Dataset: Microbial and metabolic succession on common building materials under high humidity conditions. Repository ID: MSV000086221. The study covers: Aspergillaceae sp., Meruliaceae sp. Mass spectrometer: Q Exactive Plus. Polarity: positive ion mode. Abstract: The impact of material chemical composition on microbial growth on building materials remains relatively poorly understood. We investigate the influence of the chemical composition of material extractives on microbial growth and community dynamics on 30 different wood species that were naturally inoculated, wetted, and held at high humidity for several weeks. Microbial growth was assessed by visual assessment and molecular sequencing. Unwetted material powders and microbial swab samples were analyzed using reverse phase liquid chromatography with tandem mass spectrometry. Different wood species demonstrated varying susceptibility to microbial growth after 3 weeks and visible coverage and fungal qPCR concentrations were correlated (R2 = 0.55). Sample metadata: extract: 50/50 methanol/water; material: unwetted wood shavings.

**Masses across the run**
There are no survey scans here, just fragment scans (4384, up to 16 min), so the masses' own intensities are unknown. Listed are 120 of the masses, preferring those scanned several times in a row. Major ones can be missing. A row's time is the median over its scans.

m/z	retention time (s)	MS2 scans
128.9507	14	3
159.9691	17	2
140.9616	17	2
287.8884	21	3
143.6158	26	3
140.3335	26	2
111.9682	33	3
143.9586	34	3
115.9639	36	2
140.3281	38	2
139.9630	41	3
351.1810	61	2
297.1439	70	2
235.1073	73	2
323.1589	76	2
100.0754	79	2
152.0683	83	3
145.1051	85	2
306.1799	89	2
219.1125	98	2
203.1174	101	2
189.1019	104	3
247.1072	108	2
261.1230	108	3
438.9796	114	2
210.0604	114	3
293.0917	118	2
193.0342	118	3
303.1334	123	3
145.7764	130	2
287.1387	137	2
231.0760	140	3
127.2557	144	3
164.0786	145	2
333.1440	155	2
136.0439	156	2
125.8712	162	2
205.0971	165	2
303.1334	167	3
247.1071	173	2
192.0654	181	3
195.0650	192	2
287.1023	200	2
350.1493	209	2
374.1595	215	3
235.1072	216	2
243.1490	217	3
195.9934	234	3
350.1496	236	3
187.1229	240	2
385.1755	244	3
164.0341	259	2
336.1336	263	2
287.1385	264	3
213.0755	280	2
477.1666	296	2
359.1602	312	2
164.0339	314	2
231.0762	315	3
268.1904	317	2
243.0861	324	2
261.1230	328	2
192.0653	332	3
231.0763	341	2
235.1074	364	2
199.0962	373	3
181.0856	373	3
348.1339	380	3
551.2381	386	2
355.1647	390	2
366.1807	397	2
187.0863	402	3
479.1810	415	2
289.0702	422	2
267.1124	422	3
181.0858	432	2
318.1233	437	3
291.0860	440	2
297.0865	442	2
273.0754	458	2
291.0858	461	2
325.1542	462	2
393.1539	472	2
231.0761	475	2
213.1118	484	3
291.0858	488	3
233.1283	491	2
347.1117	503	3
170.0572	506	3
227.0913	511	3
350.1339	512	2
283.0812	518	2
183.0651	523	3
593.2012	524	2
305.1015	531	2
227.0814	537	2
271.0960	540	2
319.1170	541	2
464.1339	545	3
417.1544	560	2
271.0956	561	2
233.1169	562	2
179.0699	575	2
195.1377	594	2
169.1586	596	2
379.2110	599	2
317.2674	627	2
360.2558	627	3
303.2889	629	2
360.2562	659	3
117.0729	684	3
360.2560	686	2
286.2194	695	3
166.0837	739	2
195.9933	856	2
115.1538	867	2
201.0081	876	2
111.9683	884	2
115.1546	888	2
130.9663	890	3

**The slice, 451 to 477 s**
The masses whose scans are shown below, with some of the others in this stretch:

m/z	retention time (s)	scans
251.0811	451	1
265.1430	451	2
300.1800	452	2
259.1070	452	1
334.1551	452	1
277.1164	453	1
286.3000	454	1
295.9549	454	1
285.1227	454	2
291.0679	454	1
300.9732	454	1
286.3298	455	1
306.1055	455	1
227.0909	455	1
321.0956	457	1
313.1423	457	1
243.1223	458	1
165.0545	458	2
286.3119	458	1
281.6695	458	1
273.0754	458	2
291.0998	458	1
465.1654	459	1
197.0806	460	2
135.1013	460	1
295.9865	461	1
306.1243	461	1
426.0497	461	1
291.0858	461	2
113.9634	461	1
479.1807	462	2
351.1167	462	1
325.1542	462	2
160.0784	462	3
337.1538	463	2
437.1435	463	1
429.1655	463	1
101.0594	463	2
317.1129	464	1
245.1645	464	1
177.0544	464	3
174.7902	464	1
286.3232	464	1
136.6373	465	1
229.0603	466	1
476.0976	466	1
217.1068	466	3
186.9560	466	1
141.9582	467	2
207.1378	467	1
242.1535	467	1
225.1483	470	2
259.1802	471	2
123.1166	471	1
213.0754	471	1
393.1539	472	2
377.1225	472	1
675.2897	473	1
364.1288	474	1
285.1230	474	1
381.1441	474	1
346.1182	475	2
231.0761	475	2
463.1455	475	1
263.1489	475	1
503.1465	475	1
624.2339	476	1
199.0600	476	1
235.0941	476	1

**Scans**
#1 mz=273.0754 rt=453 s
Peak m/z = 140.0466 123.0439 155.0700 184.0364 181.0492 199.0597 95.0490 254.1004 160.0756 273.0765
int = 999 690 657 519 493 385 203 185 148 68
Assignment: Ion formula C15H13O5+; adduct and structure open.
Annotated peaks: 273.0765 C15H13O5+ precursor; 184.0364 C8H8O5+•; 181.0492 C9H9O4+; 140.0466 C7H8O3+•; 123.0439 C7H7O2+; 95.0490 C6H7O+
Chance of each structure: 0.11 epicatechin, Oc1cc(O)c2c(c1)OC(c1ccc(O)c(O)c1)C(O)C2 as [M+H-H2O]+; 0.05 Oc1ccc2c(c1)OCC1c3c(O)cc(O)cc3OC21 as [M+H]+ (in silico); 0.84 other

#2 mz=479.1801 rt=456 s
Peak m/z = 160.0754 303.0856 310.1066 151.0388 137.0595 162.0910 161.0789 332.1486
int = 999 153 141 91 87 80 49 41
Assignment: Candidate ion formulas, none certain: C26H27N2O7+ 0.70; C18H31N4O9S+ 0.26. Under C26H27N2O7+: fragment formulas: 332.1486 C18H22NO5+, 310.1066 C18H16NO4+, 303.0856 C16H15O6+, 162.0910 C10H12NO+, 160.0754 C10H10NO+, 151.0388 C8H7O3+, 137.0595 C8H9O2+.

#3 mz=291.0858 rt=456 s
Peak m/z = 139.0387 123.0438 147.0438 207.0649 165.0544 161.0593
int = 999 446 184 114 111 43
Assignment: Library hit: epicatechin; C15H14O6; [M+H]+; c1(O)cc(O)c2c(c1)OC(c1ccc(O)c(O)c1)C(O)C2. Alternative with the same formula: 3`,4,4`,5,7-Pentahydroxyflavan (Oc1cc(O)c2c(c1)OC(c1ccc(O)c(O)c1)CC2O). Class: Phenylpropanoids and polyketides > Flavonoids.
Annotated peaks: 207.0649 C11H11O4+; 165.0544 C9H9O3+; 161.0593 C10H9O2+; 147.0438 C9H7O2+; 139.0387 C7H7O3+; 123.0438 C7H7O2+

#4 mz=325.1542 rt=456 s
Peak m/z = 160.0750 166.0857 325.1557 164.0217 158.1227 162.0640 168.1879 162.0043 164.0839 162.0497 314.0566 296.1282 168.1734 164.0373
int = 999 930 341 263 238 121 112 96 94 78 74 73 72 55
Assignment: Likely formula C19H20N2O3 ([M+H]+, ion C19H21N2O3+).
Annotated peaks: 325.1557 C19H21N2O3+ precursor; 296.1282 C18H18NO3+; 166.0857 C9H12NO2+; 164.0217 C7H4N2O3+•; 160.0750 C10H10NO+

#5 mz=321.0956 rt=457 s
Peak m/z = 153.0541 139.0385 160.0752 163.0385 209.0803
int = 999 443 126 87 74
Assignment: Tentatively 4'-Methyl-epigallocatechin, COc1c(O)cc(C2Oc3cc(O)cc(O)c3CC2O)cc1O or a related isomer (C16H16O7, [M+H]+). Class: Flavonoids.
Annotated peaks: 209.0803 C11H13O4+; 163.0385 C9H7O3+; 153.0541 C8H9O3+; 139.0385 C7H7O3+
Chance of each structure for C16H16O7 [M+H]+: 0.43 4'-Methyl-epigallocatechin, COc1c(O)cc(C2Oc3cc(O)cc(O)c3CC2O)cc1O; 0.06 COc1cc(C2Oc3cc(O)cc(O)c3CC2O)cc(O)c1O; 0.51 other

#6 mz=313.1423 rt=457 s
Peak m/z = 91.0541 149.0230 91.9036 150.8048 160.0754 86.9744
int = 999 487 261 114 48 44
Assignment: Likely Benzyl butyl phthalate, CCCCOC(=O)c1ccccc1C(=O)OCc1ccccc1 or a close isomer (C19H20O4, [M+H]+).
Annotated peaks: 149.0230 C8H5O3+; 91.0541 C7H7+
Chance of each structure for C19H20O4 [M+H]+: 0.28 Benzyl butyl phthalate, CCCCOC(=O)c1ccccc1C(=O)OCc1ccccc1; 0.03 1-O-benzyl 2-O-(2-methylpropyl) benzene-1,2-dicarboxylate, CC(C)COC(=O)c1ccccc1C(=O)OCc1ccccc1; 0.69 other

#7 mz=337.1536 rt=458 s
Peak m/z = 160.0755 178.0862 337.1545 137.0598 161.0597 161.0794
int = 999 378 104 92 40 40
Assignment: Ion formula C20H21N2O3+; adduct and structure open.
Annotated peaks: 337.1545 C20H21N2O3+ precursor; 178.0862 C10H12NO2+; 161.0597 C10H9O2+; 160.0755 C10H10NO+; 137.0598 C8H9O2+

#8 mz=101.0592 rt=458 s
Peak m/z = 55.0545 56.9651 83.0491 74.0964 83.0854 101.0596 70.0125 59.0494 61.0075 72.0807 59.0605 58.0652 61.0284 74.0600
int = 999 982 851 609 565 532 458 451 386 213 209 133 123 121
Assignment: Ion formula C5H9O2+; adduct and structure open. Possibly formed in the source.

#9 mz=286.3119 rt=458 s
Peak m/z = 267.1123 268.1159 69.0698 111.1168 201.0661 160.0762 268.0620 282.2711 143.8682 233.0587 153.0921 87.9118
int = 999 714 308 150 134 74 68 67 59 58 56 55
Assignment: Small ions: 69.0698 C5H9+.

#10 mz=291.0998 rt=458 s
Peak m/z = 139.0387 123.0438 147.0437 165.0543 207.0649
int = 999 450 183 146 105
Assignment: Candidate ion formulas, none certain: C11H19N2O5S+ 0.32.

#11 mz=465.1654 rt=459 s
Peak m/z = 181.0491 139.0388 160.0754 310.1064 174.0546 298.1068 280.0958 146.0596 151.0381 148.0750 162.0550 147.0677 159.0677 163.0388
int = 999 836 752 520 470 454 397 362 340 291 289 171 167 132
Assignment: Ion formula probably C25H25N2O7+.
Annotated peaks: 310.1064 C18H16NO4+; 298.1068 C17H16NO4+; 280.0958 C17H14NO3+; 181.0491 C9H9O4+; 174.0546 C10H8NO2+; 163.0388 C9H7O3+; 162.0550 C9H8NO2+; 160.0754 C10H10NO+; 159.0677 C10H9NO+•; 151.0381 C8H7O3+; 148.0750 C9H10NO+; 147.0677 C9H9NO+•; 146.0596 C9H8NO+; 139.0388 C7H7O3+

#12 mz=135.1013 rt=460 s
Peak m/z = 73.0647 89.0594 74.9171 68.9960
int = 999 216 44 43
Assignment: Ion formula C6H15O3+; adduct and structure open. This ion alone may not settle the call.
Annotated peaks: 89.0594 C4H9O2+; 73.0647 C4H9O+

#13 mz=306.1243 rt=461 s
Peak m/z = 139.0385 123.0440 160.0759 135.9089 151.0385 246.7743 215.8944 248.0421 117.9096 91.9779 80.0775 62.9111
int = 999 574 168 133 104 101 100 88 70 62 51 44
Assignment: Candidate ion formulas, none certain: C17H21ClNO2+ 0.83. If right, neutral C17H20ClNO2, [M+H]+. Under C17H21ClNO2+: assigned ions: 160.0759 C10H10NO+, 123.0440 C7H7O2+.

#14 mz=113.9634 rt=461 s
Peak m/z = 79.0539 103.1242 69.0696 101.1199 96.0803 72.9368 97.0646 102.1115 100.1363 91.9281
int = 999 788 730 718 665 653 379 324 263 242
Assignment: Unknown.

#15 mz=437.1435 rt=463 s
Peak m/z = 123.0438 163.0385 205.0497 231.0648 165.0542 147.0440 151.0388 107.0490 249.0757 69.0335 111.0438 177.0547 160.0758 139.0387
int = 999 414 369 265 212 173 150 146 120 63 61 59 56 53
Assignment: Likely formula C21H24O10 ([M+H]+, ion C21H25O10+). Class: Flavonoids.
Annotated peaks: 249.0757 C13H13O5+; 231.0648 C13H11O4+; 205.0497 C11H9O4+; 177.0547 C10H9O3+; 165.0542 C9H9O3+; 163.0385 C9H7O3+; 151.0388 C8H7O3+; 147.0440 C9H7O2+; 139.0387 C7H7O3+; 123.0438 C7H7O2+; 111.0438 C6H7O2+; 107.0490 C7H7O+; 69.0335 C4H5O+
Chance of each structure for C21H24O10 [M+H]+: 0.18 CC1OC(c2c(O)cc(O)c3c2OC(c2ccc(O)c(O)c2)C(O)C3)C(O)C(O)C1O; 0.10 CC1OC(c2c(O)cc3c(c2O)CC(O)C(c2ccc(O)c(O)c2)O3)C(O)C(O)C1O; 0.72 other

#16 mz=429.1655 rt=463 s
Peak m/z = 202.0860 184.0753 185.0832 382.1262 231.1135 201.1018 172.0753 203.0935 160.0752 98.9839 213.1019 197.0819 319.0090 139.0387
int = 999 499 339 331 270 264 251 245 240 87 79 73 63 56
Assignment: Candidate ion formulas, none certain: C22H25N2O7+ 0.61. If right, neutral C22H24N2O7, [M+H]+. Under C22H25N2O7+: peaks explained: 382.1262 C21H20NO6+, 231.1135 C13H15N2O2+, 213.1019 C13H13N2O+, 202.0860 C12H12NO2+, 201.1018 C12H13N2O+, 184.0753 C12H10NO+, 172.0753 C11H10NO+, 160.0752 C10H10NO+, 139.0387 C7H7O3+.

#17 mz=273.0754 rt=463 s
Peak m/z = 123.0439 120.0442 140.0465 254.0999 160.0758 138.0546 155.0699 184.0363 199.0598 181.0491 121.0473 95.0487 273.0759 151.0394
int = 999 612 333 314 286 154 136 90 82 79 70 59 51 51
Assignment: Ion formula probably C15H13O5+.

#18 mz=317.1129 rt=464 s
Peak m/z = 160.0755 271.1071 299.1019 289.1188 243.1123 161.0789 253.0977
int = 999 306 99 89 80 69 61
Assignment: Ion formula probably C16H17N2O5+.
Annotated peaks: 299.1019 C16H15N2O4+; 289.1188 C15H17N2O4+; 271.1071 C15H15N2O3+; 253.0977 C15H13N2O2+; 243.1123 C14H15N2O2+; 160.0755 C10H10NO+

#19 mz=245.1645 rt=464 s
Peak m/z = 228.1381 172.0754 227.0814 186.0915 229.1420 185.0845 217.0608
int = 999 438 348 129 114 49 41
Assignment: Likely formula C15H20N2O ([M+H]+, ion C15H21N2O+).
Annotated peaks: 228.1381 C15H18NO+; 186.0915 C12H12NO+; 172.0754 C11H10NO+

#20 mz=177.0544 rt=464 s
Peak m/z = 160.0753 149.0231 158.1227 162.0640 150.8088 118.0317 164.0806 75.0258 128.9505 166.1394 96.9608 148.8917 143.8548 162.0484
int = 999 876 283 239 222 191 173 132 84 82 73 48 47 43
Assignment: Ion formula probably C10H9O3+. Much of the strong signal is not assigned to this ion.

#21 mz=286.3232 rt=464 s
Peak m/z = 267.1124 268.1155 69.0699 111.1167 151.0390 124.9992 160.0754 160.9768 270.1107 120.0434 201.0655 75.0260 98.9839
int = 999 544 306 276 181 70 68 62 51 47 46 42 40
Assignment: Small ions: 69.0699 C5H9+.

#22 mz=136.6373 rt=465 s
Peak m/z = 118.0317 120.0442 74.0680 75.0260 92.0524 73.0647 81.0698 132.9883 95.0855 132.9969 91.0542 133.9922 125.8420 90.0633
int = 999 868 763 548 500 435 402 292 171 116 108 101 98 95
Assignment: Unassigned.

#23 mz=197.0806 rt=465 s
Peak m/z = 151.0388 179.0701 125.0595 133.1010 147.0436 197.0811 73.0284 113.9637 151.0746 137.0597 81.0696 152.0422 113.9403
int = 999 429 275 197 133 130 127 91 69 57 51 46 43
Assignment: Ion formula C10H13O4+; adduct and structure open. Class: Organooxygen compounds.
Annotated peaks: 197.0811 C10H13O4+ precursor; 179.0701 C10H11O3+; 151.0746 C9H11O2+; 151.0388 C8H7O3+; 147.0436 C9H7O2+; 137.0597 C8H9O2+; 125.0595 C7H9O2+; 81.0696 C6H9+; 73.0284 C3H5O2+

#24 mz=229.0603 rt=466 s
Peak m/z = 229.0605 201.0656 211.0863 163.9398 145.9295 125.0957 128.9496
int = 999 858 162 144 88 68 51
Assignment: Likely formula C12H8N2O3 ([M+H]+, ion C12H9N2O3+).
Annotated peaks: 229.0605 C12H9N2O3+ precursor; 201.0656 C11H9N2O2+

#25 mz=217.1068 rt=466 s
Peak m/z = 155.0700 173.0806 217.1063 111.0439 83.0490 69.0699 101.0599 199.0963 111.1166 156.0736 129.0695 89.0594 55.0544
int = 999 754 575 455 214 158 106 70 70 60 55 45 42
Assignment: Tentatively Lactone G (AA-DEG), O=C1CCCCC(=O)OCCOCCO1 (C10H16O5, [M+H]+).
Annotated peaks: 217.1063 C10H17O5+ precursor; 199.0963 C10H15O4+; 173.0806 C8H13O4+; 155.0700 C8H11O3+; 111.1166 C8H15+; 111.0439 C6H7O2+; 101.0599 C5H9O2+; 89.0594 C4H9O2+; 83.0490 C5H7O+; 69.0699 C5H9+; 55.0544 C4H7+
Chance of each structure for C10H16O5 [M+H]+: 0.61 Lactone G (AA-DEG), O=C1CCCCC(=O)OCCOCCO1; 0.39 other

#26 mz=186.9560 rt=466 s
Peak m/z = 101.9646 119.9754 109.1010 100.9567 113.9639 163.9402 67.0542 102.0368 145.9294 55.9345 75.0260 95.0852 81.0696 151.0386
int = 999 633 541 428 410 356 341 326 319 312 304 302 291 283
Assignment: Likely inorganic or metal-containing ion.

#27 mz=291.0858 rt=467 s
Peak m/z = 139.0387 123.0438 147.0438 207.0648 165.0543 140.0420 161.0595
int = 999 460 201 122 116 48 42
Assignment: Putatively epicatechin (C15H14O6, [M+H]+): Oc1cc(O)c2c(c1)OC(c1ccc(O)c(O)c1)C(O)C2 Could also be 3`,4,4`,5,7-Pentahydroxyflavan (Oc1cc(O)c2c(c1)OC(c1ccc(O)c(O)c1)CC2O). Belongs to Phenylpropanoids and polyketides / Flavonoids.
Annotated peaks: 207.0648 C11H11O4+; 165.0543 C9H9O3+; 161.0595 C10H9O2+; 147.0438 C9H7O2+; 139.0387 C7H7O3+; 123.0438 C7H7O2+

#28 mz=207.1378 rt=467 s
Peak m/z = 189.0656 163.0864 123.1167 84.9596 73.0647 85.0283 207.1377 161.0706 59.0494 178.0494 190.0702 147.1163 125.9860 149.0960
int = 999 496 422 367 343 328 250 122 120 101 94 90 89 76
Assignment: Ion formula C13H19O2+; adduct and structure open. Much of the strong signal is not assigned to this ion.

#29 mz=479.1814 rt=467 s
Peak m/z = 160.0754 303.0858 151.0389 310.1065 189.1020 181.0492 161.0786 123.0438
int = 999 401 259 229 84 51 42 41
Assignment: Candidate ion formulas, none certain: C26H27N2O7+ 0.54; C18H31N4O9S+ 0.10. Under C26H27N2O7+: peaks explained: 310.1065 C18H16NO4+, 303.0858 C16H15O6+, 189.1020 C11H13N2O+, 181.0492 C9H9O4+, 160.0754 C10H10NO+, 151.0389 C8H7O3+, 123.0438 C7H7O2+.

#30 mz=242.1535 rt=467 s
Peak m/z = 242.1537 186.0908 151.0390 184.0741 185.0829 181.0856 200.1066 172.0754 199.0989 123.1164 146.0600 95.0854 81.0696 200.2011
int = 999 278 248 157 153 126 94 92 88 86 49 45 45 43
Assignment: Losses from the precursor: C3H6 to 200.1066, C4H8 to 186.0908. Small ions: 123.1164 C9H15+, 95.0854 C7H11+, 81.0696 C6H9+.

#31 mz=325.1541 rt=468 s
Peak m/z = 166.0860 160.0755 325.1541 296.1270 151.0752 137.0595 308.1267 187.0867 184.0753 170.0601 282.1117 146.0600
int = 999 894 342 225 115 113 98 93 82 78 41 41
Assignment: Likely formula C19H20N2O3 ([M+H]+, ion C19H21N2O3+).
Annotated peaks: 325.1541 C19H21N2O3+ precursor; 308.1267 C19H18NO3+; 296.1270 C18H18NO3+; 282.1117 C17H16NO3+; 187.0867 C11H11N2O+; 184.0753 C12H10NO+; 170.0601 C11H8NO+; 166.0860 C9H12NO2+; 160.0755 C10H10NO+; 151.0752 C9H11O2+; 146.0600 C9H8NO+; 137.0595 C8H9O2+
Chance of each structure for C19H20N2O3 [M+H]+: 0.08 COc1ccc(CC2NCCc3c2[nH]c2ccc(O)cc32)cc1O (in silico); 0.07 COc1ccc(OC)c(C2NCCC23C(=O)Nc2ccccc23)c1; 0.07 COc1ccc(C2NCCC23C(=O)Nc2ccccc23)c(OC)c1; 0.06 COc1ccc(C2NCCC23C(=O)Nc2ccccc23)cc1OC; 0.03 COc1cc(CC2NCCc3c2[nH]c2ccc(O)cc32)ccc1O (in silico); 0.69 other

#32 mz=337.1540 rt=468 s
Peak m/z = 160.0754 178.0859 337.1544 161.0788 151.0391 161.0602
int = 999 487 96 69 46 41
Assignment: Ion formula C20H21N2O3+; adduct and structure open.
Annotated peaks: 337.1544 C20H21N2O3+ precursor; 178.0859 C10H12NO2+; 161.0602 C10H9O2+; 160.0754 C10H10NO+; 151.0391 C8H7O3+

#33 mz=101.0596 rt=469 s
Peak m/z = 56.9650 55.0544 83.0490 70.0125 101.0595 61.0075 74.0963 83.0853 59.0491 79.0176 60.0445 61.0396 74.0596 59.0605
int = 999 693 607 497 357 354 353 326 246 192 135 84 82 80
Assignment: Ion formula C5H9O2+; adduct and structure open. Possibly formed in the source.

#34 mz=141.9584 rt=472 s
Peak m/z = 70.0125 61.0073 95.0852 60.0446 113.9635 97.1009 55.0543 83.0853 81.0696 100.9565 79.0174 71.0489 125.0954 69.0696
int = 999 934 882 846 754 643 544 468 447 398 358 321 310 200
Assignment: Reads as iron adduct ion (FeC3H4NO2+). This scan alone may not settle the call.

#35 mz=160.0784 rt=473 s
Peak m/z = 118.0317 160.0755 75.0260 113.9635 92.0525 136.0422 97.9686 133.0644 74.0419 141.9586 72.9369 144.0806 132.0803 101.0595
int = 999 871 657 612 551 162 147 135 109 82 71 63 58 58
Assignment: Losses from the precursor: C3H6 to 118.0317.

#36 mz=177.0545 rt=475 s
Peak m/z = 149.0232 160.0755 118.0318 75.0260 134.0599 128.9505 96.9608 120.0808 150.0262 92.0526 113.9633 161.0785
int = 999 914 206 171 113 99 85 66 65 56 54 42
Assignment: Likely Monoethyl phthalate, CCOC(=O)c1ccccc1C(=O)O or a close isomer (C10H10O4, [M+H-H2O]+). Much of the strong signal is not assigned to this ion.

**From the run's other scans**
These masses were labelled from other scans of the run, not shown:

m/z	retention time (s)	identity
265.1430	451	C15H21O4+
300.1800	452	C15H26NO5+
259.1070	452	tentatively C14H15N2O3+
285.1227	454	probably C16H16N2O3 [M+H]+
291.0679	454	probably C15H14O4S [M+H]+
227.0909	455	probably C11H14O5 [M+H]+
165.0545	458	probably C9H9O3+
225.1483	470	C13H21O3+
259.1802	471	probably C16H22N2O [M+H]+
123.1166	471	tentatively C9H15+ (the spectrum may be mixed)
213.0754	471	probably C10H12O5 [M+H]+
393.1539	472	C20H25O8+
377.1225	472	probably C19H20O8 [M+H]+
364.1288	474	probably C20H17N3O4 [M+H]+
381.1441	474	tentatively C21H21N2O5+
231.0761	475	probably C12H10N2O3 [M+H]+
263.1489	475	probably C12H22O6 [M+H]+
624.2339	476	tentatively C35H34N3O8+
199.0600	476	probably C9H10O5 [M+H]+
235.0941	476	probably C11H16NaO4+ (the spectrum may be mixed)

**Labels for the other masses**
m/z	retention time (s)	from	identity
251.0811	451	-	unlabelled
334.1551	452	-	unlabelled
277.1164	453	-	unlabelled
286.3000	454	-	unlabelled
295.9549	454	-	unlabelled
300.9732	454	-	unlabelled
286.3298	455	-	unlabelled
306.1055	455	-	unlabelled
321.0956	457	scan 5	tentatively 4'-Methyl-epigallocatechin or an isomer, C16H16O7 [M+H]+
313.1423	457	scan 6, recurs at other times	likely Benzyl butyl phthalate or an isomer, C19H20O4 [M+H]+, usually a lab contaminant (perhaps background, or a peak's tail)
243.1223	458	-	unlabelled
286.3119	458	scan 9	unlabelled
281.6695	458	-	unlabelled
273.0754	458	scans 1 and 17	C15H13O5+
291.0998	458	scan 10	unlabelled
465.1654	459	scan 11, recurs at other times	tentatively C25H25N2O7+ (perhaps background, or a peak's tail)
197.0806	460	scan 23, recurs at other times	C10H13O4+ (perhaps background, or a peak's tail)
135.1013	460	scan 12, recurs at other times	probably C6H15O3+ (perhaps background, or a peak's tail)
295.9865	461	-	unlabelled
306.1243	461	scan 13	unlabelled
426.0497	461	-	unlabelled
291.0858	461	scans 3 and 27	putatively epicatechin or an isomer, C15H14O6 [M+H]+
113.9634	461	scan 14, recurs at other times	unlabelled (perhaps background, or a peak's tail)
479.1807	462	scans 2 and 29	unlabelled
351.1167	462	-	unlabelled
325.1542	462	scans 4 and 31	probably C19H20N2O3 [M+H]+
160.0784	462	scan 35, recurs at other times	unlabelled (perhaps background, or a peak's tail)
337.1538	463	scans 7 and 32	C20H21N2O3+
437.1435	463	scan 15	probably C21H24O10 [M+H]+
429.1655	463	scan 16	unlabelled
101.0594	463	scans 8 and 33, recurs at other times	probably C5H9O2+ (perhaps background, or a peak's tail)
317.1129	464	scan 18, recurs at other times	tentatively C16H17N2O5+ (perhaps background, or a peak's tail)
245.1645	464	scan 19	probably C15H20N2O [M+H]+
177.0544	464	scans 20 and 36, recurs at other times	likely Monoethyl phthalate or an isomer, C10H10O4 [M+H-H2O]+ (the spectrum may be mixed), usually a lab contaminant (perhaps background, or a peak's tail)
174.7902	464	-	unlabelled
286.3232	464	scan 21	unlabelled
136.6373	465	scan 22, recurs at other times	unlabelled (perhaps background, or a peak's tail)
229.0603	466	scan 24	probably C12H8N2O3 [M+H]+
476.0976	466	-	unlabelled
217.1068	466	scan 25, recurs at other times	tentatively Lactone G (AA-DEG), C10H16O5 [M+H]+, usually a lab contaminant (perhaps background, or a peak's tail)
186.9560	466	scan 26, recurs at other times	probably an inorganic or metal-containing ion (perhaps background, or a peak's tail)
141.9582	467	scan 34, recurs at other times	probably an iron adduct ion (perhaps background, or a peak's tail)
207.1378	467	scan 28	probably C13H19O2+ (the spectrum may be mixed)
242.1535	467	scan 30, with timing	probably [M+H-NH3]+ of the molecule that gives 259.1802 (C16H22N2O)
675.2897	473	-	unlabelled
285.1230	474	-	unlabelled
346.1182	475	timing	probably [M+H-H2O]+ of the molecule that gives 364.1288 (C20H17N3O4)
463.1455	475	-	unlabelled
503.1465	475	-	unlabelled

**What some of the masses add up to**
- At 471 s, 2 masses probably come from one molecule, C16H22N2O: 259.1802 [M+H]+ and 242.1535 [M+H-NH3]+.
- At 474 s, 2 masses probably come from one molecule, C20H17N3O4: 364.1288 [M+H]+ and 346.1182 [M+H-H2O]+.